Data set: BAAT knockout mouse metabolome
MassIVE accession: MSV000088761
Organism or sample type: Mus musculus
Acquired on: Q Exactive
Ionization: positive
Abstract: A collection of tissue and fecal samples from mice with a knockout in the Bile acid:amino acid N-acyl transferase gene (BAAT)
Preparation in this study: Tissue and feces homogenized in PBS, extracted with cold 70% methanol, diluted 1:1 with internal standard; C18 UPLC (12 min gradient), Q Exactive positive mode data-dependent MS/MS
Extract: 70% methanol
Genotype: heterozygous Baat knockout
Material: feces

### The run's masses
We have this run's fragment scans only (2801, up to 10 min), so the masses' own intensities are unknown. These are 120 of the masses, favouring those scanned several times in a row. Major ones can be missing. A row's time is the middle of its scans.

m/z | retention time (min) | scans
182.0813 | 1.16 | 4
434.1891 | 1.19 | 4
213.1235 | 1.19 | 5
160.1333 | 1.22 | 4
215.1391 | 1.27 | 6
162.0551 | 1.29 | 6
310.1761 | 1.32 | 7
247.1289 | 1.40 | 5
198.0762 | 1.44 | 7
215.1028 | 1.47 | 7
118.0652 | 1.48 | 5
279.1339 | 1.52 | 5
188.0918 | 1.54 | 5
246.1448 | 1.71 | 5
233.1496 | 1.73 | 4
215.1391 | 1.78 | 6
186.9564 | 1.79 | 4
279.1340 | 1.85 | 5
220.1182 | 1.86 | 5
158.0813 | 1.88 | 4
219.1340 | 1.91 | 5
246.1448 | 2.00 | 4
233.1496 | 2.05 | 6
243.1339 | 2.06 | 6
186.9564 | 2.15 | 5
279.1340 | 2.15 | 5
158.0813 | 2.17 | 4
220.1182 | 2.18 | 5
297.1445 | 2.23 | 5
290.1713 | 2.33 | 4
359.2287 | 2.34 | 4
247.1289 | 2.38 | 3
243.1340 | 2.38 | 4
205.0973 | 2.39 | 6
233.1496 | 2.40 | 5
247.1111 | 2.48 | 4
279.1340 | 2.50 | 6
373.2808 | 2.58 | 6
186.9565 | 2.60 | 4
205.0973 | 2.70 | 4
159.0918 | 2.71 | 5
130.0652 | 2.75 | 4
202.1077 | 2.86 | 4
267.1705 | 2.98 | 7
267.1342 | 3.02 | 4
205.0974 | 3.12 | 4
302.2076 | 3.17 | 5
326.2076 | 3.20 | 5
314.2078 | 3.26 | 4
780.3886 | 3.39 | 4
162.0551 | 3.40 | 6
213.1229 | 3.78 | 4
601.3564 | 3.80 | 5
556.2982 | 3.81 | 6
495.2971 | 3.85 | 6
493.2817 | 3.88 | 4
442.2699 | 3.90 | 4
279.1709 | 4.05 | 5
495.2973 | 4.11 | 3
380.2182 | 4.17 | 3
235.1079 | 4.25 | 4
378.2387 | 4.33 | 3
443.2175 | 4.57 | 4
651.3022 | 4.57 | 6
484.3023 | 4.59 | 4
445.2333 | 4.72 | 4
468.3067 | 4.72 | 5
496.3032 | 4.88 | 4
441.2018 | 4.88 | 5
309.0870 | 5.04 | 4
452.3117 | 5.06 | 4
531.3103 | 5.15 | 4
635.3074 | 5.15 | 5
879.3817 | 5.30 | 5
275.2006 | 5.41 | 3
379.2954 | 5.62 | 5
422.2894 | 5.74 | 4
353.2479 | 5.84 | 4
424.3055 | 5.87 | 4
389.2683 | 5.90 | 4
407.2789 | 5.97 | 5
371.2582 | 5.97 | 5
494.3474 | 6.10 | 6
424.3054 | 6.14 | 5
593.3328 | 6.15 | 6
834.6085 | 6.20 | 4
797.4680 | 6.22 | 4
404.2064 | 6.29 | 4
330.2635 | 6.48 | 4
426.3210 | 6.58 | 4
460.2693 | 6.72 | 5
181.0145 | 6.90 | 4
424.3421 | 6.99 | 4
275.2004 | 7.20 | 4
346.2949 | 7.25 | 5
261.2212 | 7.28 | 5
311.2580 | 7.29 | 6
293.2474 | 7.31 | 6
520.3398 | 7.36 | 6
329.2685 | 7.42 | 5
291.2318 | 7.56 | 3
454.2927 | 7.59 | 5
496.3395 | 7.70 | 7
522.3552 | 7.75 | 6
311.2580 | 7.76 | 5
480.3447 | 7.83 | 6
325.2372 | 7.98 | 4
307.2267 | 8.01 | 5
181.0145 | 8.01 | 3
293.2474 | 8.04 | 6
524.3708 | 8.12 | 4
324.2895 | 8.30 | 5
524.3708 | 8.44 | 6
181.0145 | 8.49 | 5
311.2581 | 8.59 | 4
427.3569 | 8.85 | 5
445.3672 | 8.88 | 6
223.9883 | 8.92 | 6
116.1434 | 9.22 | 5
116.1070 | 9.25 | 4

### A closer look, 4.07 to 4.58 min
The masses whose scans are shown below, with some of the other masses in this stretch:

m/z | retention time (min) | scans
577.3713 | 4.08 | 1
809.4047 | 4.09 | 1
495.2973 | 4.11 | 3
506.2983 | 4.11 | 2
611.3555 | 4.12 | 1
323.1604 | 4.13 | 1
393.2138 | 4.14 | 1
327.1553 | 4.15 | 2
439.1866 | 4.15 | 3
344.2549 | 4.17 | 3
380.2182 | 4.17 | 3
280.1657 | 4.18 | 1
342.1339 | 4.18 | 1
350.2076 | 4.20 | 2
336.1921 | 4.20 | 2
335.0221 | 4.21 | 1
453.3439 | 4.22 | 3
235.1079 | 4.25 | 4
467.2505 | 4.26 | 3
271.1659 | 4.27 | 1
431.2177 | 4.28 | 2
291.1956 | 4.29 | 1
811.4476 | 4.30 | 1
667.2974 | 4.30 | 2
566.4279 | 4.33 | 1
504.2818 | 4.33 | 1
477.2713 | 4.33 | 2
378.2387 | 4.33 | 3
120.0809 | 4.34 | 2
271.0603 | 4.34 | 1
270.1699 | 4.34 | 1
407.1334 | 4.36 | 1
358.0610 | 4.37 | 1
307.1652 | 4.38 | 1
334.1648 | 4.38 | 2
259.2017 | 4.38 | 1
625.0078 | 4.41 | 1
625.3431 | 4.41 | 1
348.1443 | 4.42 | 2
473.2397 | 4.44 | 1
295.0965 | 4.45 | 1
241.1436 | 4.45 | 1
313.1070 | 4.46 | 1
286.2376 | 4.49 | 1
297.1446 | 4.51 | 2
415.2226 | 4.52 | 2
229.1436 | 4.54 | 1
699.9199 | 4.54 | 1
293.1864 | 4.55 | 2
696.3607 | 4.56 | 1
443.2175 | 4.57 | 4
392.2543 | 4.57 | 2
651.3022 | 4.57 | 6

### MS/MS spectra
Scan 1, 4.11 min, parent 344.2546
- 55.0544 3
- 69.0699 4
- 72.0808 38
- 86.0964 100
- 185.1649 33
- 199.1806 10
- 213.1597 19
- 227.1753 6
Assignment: C17H34N3O4+; most likely C17H33N3O4 as [M+H]+. No structure assigned.
Chance of each structure for C17H33N3O4 [M+H]+: Val-Ile-Ile, CCC(C)C(NC(=O)C(NC(=O)C(N)C(C)C)C(C)CC)C(=O)O 0.06; Val-Ile-Leu, CCC(C)C(NC(=O)C(N)C(C)C)C(=O)NC(CC(C)C)C(=O)O 0.04; Val-Leu-Ile, CCC(C)C(NC(=O)C(CC(C)C)NC(=O)C(N)C(C)C)C(=O)O 0.03; none of these 0.87
Annotated peaks: 69.0699 = C5H9+; 72.0808 = C4H10N+; 86.0964 = C5H12N+; 185.1649 = C10H21N2O+; 199.1806 = C11H23N2O+; 213.1597 = C11H21N2O2+; 227.1753 = C12H23N2O2+

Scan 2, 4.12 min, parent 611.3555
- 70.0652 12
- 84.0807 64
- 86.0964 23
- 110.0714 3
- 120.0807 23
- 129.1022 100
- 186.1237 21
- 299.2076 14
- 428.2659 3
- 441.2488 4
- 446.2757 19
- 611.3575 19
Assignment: Ion formula probably C32H47N6O6+.
Chance of each structure for C32H46N6O6 [M+H]+: CCC(C)C(NC(=O)C(N)Cc1ccccc1)C(=O)NC(CCCCN)C(=O)NC(Cc1ccccc1)C(=O)NCC(=O)O 0.10; CCC(C)C(NC(=O)C(Cc1ccccc1)NC(=O)C(N)CCCCN)C(=O)NC(Cc1ccccc1)C(=O)NCC(=O)O 0.06; CCC(C)C(NC(=O)C(Cc1ccccc1)NC(=O)C(CCCCN)NC(=O)C(N)Cc1ccccc1)C(=O)NCC(=O)O 0.04; CCC(C)C(N)C(=O)NC(Cc1ccccc1)C(=O)NC(Cc1ccccc1)C(=O)NC(CCCCN)C(=O)NCC(=O)O 0.04; none of these 0.76
Annotated peaks: 70.0652 = C4H8N+; 84.0807 = C5H10N+; 86.0964 = C5H12N+; 120.0807 = C8H10N+; 129.1022 = C6H13N2O+; 186.1237 = C8H16N3O2+; 299.2076 = C14H27N4O3+; 446.2757 = C23H36N5O4+; 611.3575 = C32H47N6O6+ precursor

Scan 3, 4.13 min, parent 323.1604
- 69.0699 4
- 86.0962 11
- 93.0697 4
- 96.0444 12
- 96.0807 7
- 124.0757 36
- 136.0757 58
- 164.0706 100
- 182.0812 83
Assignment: Ion formula probably C16H23N2O5+. This ion alone may not settle the call.
Annotated peaks: 69.0699 = C5H9+; 86.0962 = C5H12N+; 93.0697 = C7H9+; 96.0444 = C5H6NO+; 96.0807 = C6H10N+; 124.0757 = C7H10NO+; 136.0757 = C8H10NO+; 164.0706 = C9H10NO2+; 182.0812 = C9H12NO3+

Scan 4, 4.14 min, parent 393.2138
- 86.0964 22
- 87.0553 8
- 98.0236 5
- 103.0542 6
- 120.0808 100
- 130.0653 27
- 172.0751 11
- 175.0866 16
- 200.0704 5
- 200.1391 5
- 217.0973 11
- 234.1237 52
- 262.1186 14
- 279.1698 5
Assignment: Tentatively Asn-Phe-Leu, CC(C)CC(NC(=O)C(Cc1ccccc1)NC(=O)C(N)CC(N)=O)C(=O)O or a related isomer (C19H28N4O5, [M+H]+). Likely class: Polypeptides.
Chance of each structure for C19H28N4O5 [M+H]+: Asn-Phe-Leu, CC(C)CC(NC(=O)C(Cc1ccccc1)NC(=O)C(N)CC(N)=O)C(=O)O 0.32; Asn-Phe-Ile, CCC(C)C(NC(=O)C(Cc1ccccc1)NC(=O)C(N)CC(N)=O)C(=O)O 0.09; none of these 0.59
Annotated peaks: 86.0964 = C5H12N+; 87.0553 = C3H7N2O+; 98.0236 = C4H4NO2+; 103.0542 = C8H7+; 120.0808 = C8H10N+; 130.0653 = C9H8N+; 172.0751 = C11H10NO+; 175.0866 = C10H11N2O+; 200.0704 = C12H10NO2+; 200.1391 = C9H18N3O2+; 217.0973 = C12H13N2O2+; 234.1237 = C12H16N3O2+; 262.1186 = C13H16N3O3+; 279.1698 = C15H23N2O3+

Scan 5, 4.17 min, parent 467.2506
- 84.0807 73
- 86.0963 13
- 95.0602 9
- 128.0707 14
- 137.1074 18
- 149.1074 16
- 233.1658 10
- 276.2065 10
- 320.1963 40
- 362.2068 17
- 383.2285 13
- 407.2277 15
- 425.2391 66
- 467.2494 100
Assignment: Ion formula probably C22H35N4O7+. A better scan would help confirm this.
Annotated peaks: 84.0807 = C5H10N+; 86.0963 = C5H12N+; 95.0602 = C5H7N2+; 128.0707 = C6H10NO2+; 137.1074 = C8H13N2+; 149.1074 = C9H13N2+; 233.1658 = C14H21N2O+; 276.2065 = C16H26N3O+; 320.1963 = C17H26N3O3+; 362.2068 = C19H28N3O4+; 383.2285 = C18H31N4O5+ loss of C4H4O2; 407.2277 = C20H31N4O5+ loss of C2H4O2; 425.2391 = C20H33N4O6+ loss of C2H2O; 467.2494 = C22H35N4O7+ precursor

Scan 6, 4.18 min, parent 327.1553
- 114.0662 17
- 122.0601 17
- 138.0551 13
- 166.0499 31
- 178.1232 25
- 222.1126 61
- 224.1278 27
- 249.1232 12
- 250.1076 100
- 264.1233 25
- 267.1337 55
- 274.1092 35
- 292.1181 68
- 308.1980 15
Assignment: C15H23N2O6+; most likely C15H22N2O6 as [M+H]+. No structure assigned.
Annotated peaks: 122.0601 = C7H8NO+; 138.0551 = C7H8NO2+; 166.0499 = C8H8NO3+; 178.1232 = C11H16NO+; 222.1126 = C12H16NO3+; 224.1278 = C12H18NO3+; 249.1232 = C13H17N2O3+ loss of C2H6O3; 250.1076 = C13H16NO4+ loss of C2H7NO2; 264.1233 = C14H18NO4+ loss of CH5NO2; 267.1337 = C13H19N2O4+ loss of C2H4O2; 292.1181 = C15H18NO5+ loss of H2O + NH3

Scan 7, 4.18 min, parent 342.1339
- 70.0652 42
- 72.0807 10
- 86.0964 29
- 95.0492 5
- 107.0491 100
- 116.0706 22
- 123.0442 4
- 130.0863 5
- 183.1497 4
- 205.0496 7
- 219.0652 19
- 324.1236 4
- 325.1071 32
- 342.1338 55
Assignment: Ion formula probably C19H20NO5+.
Chance of each structure for C19H19NO5 [M+H]+: O=C1CC(c2ccc(O)cc2)Oc2cc(O)c(C3CCCN3)c(O)c21 0.20; NCCc1cc(O)c(O)c2c(=O)cc(CCc3ccc(O)cc3)oc12 (in silico) 0.03; none of these 0.77
Annotated peaks: 70.0652 = C4H8N+; 72.0807 = C4H10N+; 86.0964 = C5H12N+; 95.0492 = C6H7O+; 107.0491 = C7H7O+; 116.0706 = C5H10NO2+; 130.0863 = C6H12NO2+; 205.0496 = C11H9O4+; 219.0652 = C12H11O4+; 324.1236 = C19H18NO4+ loss of H2O; 325.1071 = C19H17O5+ loss of NH3; 342.1338 = C19H20NO5+ precursor

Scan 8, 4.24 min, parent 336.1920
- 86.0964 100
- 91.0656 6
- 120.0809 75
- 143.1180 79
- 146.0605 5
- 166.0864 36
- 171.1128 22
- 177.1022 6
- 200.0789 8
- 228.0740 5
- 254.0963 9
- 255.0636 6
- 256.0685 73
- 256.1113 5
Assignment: C17H26N3O4+; most likely C17H25N3O4 as [M+H]+. No structure assigned.
Chance of each structure for C17H25N3O4 [M+H]+: Gly-Ile-Phe, CCC(C)C(NC(=O)CN)C(=O)NC(Cc1ccccc1)C(=O)O 0.22; Gly-Leu-Phe, CC(C)CC(NC(=O)CN)C(=O)NC(Cc1ccccc1)C(=O)O 0.19; none of these 0.59
Annotated peaks: 86.0964 = C5H12N+; 120.0809 = C8H10N+; 143.1180 = C7H15N2O+; 146.0605 = C9H8NO+; 166.0864 = C9H12NO2+; 171.1128 = C8H15N2O2+; 177.1022 = C10H13N2O+

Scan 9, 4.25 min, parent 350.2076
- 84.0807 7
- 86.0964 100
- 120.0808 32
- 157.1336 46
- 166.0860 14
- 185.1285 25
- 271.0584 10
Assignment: [M+H]+ of C18H27N3O4; probably Ile-Ala-Phe, CCC(C)C(N)C(=O)NC(C)C(=O)NC(Cc1ccccc1)C(=O)O or a near isomer.
Annotated peaks: 84.0807 = C5H10N+; 86.0964 = C5H12N+; 120.0808 = C8H10N+; 157.1336 = C8H17N2O+; 166.0860 = C9H12NO2+; 185.1285 = C9H17N2O2+

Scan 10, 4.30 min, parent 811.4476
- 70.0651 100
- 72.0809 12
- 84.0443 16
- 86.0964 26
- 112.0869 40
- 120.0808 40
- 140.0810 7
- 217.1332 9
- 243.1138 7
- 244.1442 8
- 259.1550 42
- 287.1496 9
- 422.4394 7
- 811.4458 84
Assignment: Low-mass fragments fit 120.0808 C8H10N+, 112.0869 C5H10N3+, 86.0964 C5H12N+, 84.0443 C4H6NO+, 72.0809 C4H10N+, 70.0651 C4H8N+.

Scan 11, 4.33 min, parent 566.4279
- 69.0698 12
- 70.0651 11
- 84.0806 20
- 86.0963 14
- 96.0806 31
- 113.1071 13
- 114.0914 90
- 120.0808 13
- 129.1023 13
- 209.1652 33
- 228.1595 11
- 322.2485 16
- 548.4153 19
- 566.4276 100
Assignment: Ion formula probably C30H56N5O5+.
Chance of each structure for C30H55N5O5 [M+H]+: O=C1CCCCCNC(=O)CCCCCNC(=O)CCCCCNC(=O)CCCCCNC(=O)CCCCCN1 0.48; none of these 0.52
Annotated peaks: 69.0698 = C5H9+; 70.0651 = C4H8N+; 84.0806 = C5H10N+; 86.0963 = C5H12N+; 96.0806 = C6H10N+; 113.1071 = C6H13N2+; 114.0914 = C6H12NO+; 120.0808 = C8H10N+; 129.1023 = C6H13N2O+; 209.1652 = C12H21N2O+; 228.1595 = C12H22NO3+; 322.2485 = C18H32N3O2+; 548.4153 = C30H54N5O4+ loss of H2O; 566.4276 = C30H56N5O5+ precursor

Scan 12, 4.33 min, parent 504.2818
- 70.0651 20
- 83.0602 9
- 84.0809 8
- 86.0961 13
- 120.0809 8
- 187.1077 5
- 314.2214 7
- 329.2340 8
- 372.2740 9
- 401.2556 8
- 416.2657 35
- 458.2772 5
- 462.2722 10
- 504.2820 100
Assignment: C25H38N5O6+; most likely C25H37N5O6 as [M+H]+. No structure assigned. A better scan would help confirm this.
Chance of each structure for C25H37N5O6 [M+H]+: CCC(C)C(NC(=O)CN)C(=O)NC(Cc1ccccc1)C(=O)N1CCCC1C(=O)NC(C)C(=O)O (in silico) 0.15; none of these 0.85
Annotated peaks: 70.0651 = C4H8N+; 83.0602 = C4H7N2+; 84.0809 = C5H10N+; 86.0961 = C5H12N+; 120.0809 = C8H10N+; 187.1077 = C8H15N2O3+; 329.2340 = C19H29N4O+; 401.2556 = C22H33N4O3+; 416.2657 = C22H34N5O3+ loss of C3H4O3; 458.2772 = C24H36N5O4+ loss of CH2O2; 504.2820 = C25H38N5O6+ precursor

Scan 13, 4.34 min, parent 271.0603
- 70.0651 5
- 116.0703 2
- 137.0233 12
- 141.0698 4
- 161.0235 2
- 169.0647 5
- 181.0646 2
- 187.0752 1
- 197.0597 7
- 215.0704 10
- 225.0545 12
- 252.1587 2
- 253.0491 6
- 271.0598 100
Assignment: Mass differences fit H2O to 253.0491, CH2O2 to 225.0545, C2H2O3 to 197.0597. Low-mass fragments fit 141.0698 C11H9+, 116.0703 C5H10NO2+, 70.0651 C4H8N+.

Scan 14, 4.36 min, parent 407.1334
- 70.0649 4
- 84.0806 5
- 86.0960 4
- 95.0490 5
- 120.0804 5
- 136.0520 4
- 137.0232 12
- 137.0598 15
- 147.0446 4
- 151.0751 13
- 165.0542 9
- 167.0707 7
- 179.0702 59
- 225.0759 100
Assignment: Ion formula probably C20H23O9+.
Annotated peaks: 95.0490 = C6H7O+; 137.0232 = C7H5O3+; 137.0598 = C8H9O2+; 147.0446 = C9H7O2+; 151.0751 = C9H11O2+; 165.0542 = C9H9O3+; 167.0707 = C9H11O3+; 179.0702 = C10H11O3+; 225.0759 = C11H13O5+

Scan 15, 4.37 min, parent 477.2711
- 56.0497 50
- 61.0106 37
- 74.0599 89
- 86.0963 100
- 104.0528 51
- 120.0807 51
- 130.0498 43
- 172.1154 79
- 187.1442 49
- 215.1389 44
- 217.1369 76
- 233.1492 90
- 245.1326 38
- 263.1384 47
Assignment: C24H37N4O6+; most likely C24H36N4O6 as [M+H]+. No structure assigned. Likely class: Polypeptides. A better scan would help confirm this.
Chance of each structure for C24H36N4O6 [M+H]+: CCC(C)C(NC(=O)C(N)C(C)O)C(=O)NC(Cc1ccccc1)C(=O)N1CCCC1C(=O)O (in silico) 0.15; none of these 0.85
Annotated peaks: 56.0497 = C3H6N+; 74.0599 = C3H8NO+; 86.0963 = C5H12N+; 120.0807 = C8H10N+; 130.0498 = C5H8NO3+; 187.1442 = C9H19N2O2+; 215.1389 = C10H19N2O3+; 233.1492 = C10H21N2O4+; 245.1326 = C19H17+; 263.1384 = C14H19N2O3+

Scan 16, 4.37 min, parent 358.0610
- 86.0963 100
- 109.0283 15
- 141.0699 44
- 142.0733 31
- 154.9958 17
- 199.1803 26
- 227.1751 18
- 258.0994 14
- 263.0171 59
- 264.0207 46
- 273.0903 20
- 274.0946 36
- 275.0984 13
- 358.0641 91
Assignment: Reads as metal adduct ion.

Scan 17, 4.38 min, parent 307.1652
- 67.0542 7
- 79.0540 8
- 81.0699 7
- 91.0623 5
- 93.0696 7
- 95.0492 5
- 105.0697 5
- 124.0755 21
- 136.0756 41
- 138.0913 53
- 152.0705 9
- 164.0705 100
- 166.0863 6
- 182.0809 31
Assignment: Ion formula probably C16H23N2O4+.
Annotated peaks: 67.0542 = C5H7+; 79.0540 = C6H7+; 81.0699 = C6H9+; 93.0696 = C7H9+; 95.0492 = C6H7O+; 105.0697 = C8H9+; 124.0755 = C7H10NO+; 136.0756 = C8H10NO+; 138.0913 = C8H12NO+; 152.0705 = C8H10NO2+; 164.0705 = C9H10NO2+; 166.0863 = C9H12NO2+; 182.0809 = C9H12NO3+

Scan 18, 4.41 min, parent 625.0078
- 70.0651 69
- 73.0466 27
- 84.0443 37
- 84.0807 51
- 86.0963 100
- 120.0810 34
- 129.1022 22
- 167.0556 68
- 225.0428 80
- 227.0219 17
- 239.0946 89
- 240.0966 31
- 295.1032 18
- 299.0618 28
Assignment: Low-mass fragments fit 129.1022 C6H13N2O+, 120.0810 C8H10N+, 86.0963 C5H12N+, 84.0807 C5H10N+, 84.0443 C4H6NO+, 70.0651 C4H8N+.

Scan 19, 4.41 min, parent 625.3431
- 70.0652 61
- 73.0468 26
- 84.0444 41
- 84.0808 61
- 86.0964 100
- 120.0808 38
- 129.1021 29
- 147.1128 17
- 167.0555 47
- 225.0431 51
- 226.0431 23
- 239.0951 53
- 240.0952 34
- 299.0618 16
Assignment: Low-mass fragments fit 147.1128 C6H15N2O2+, 129.1021 C6H13N2O+, 120.0808 C8H10N+, 86.0964 C5H12N+, 84.0808 C5H10N+, 84.0444 C4H6NO+, 70.0652 C4H8N+.

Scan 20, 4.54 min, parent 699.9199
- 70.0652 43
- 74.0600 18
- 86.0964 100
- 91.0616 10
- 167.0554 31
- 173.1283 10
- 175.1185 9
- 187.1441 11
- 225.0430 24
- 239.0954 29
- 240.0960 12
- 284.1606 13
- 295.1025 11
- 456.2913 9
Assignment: Low-mass fragments fit 173.1283 C8H17N2O2+, 86.0964 C5H12N+, 74.0600 C3H8NO+, 70.0652 C4H8N+.

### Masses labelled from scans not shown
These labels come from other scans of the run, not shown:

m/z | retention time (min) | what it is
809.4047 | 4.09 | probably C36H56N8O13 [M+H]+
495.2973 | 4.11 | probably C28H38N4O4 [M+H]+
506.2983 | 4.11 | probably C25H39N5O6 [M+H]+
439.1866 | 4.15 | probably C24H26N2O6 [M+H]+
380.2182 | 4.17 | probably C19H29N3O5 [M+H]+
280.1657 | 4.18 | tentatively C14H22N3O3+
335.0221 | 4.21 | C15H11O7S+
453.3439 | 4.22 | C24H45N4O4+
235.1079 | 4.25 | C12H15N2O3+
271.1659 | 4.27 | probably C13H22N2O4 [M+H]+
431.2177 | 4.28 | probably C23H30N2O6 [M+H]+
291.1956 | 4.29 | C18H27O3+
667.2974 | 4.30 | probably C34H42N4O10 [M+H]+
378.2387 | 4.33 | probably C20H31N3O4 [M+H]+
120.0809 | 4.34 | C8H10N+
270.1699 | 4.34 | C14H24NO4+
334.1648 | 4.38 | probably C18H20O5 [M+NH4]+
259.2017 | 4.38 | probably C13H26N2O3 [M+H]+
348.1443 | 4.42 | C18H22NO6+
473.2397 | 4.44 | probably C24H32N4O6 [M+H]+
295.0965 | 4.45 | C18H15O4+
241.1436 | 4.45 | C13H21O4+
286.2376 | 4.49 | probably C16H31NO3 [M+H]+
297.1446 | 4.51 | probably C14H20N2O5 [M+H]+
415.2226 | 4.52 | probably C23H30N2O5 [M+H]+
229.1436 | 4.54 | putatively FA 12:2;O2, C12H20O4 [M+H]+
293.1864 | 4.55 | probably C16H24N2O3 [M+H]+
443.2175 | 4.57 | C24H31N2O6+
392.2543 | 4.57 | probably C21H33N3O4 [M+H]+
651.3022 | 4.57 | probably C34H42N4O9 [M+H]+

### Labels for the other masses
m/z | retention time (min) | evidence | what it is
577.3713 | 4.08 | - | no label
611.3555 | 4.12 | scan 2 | tentatively C32H47N6O6+
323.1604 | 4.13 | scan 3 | tentatively C16H23N2O5+
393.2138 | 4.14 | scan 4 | tentatively Asn-Phe-Leu or an isomer, C19H28N4O5 [M+H]+
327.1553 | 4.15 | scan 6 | probably C15H22N2O6 [M+H]+
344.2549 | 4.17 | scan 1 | probably C17H33N3O4 [M+H]+
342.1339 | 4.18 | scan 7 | tentatively C19H20NO5+
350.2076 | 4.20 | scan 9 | likely Ile-Ala-Phe or an isomer, C18H27N3O4 [M+H]+
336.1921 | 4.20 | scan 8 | probably C17H25N3O4 [M+H]+
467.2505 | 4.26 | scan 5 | tentatively C22H35N4O7+
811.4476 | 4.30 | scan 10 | no label
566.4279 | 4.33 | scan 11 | tentatively C30H56N5O5+
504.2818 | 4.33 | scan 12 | probably C25H37N5O6 [M+H]+
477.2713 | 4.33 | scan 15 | probably C24H36N4O6 [M+H]+
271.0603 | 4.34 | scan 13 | no label
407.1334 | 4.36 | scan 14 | tentatively C20H23O9+
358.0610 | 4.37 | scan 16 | probably a metal adduct ion
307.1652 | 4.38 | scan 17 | tentatively C16H23N2O4+
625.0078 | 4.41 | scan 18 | no label
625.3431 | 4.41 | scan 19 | no label
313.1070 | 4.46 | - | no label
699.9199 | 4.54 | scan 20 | no label
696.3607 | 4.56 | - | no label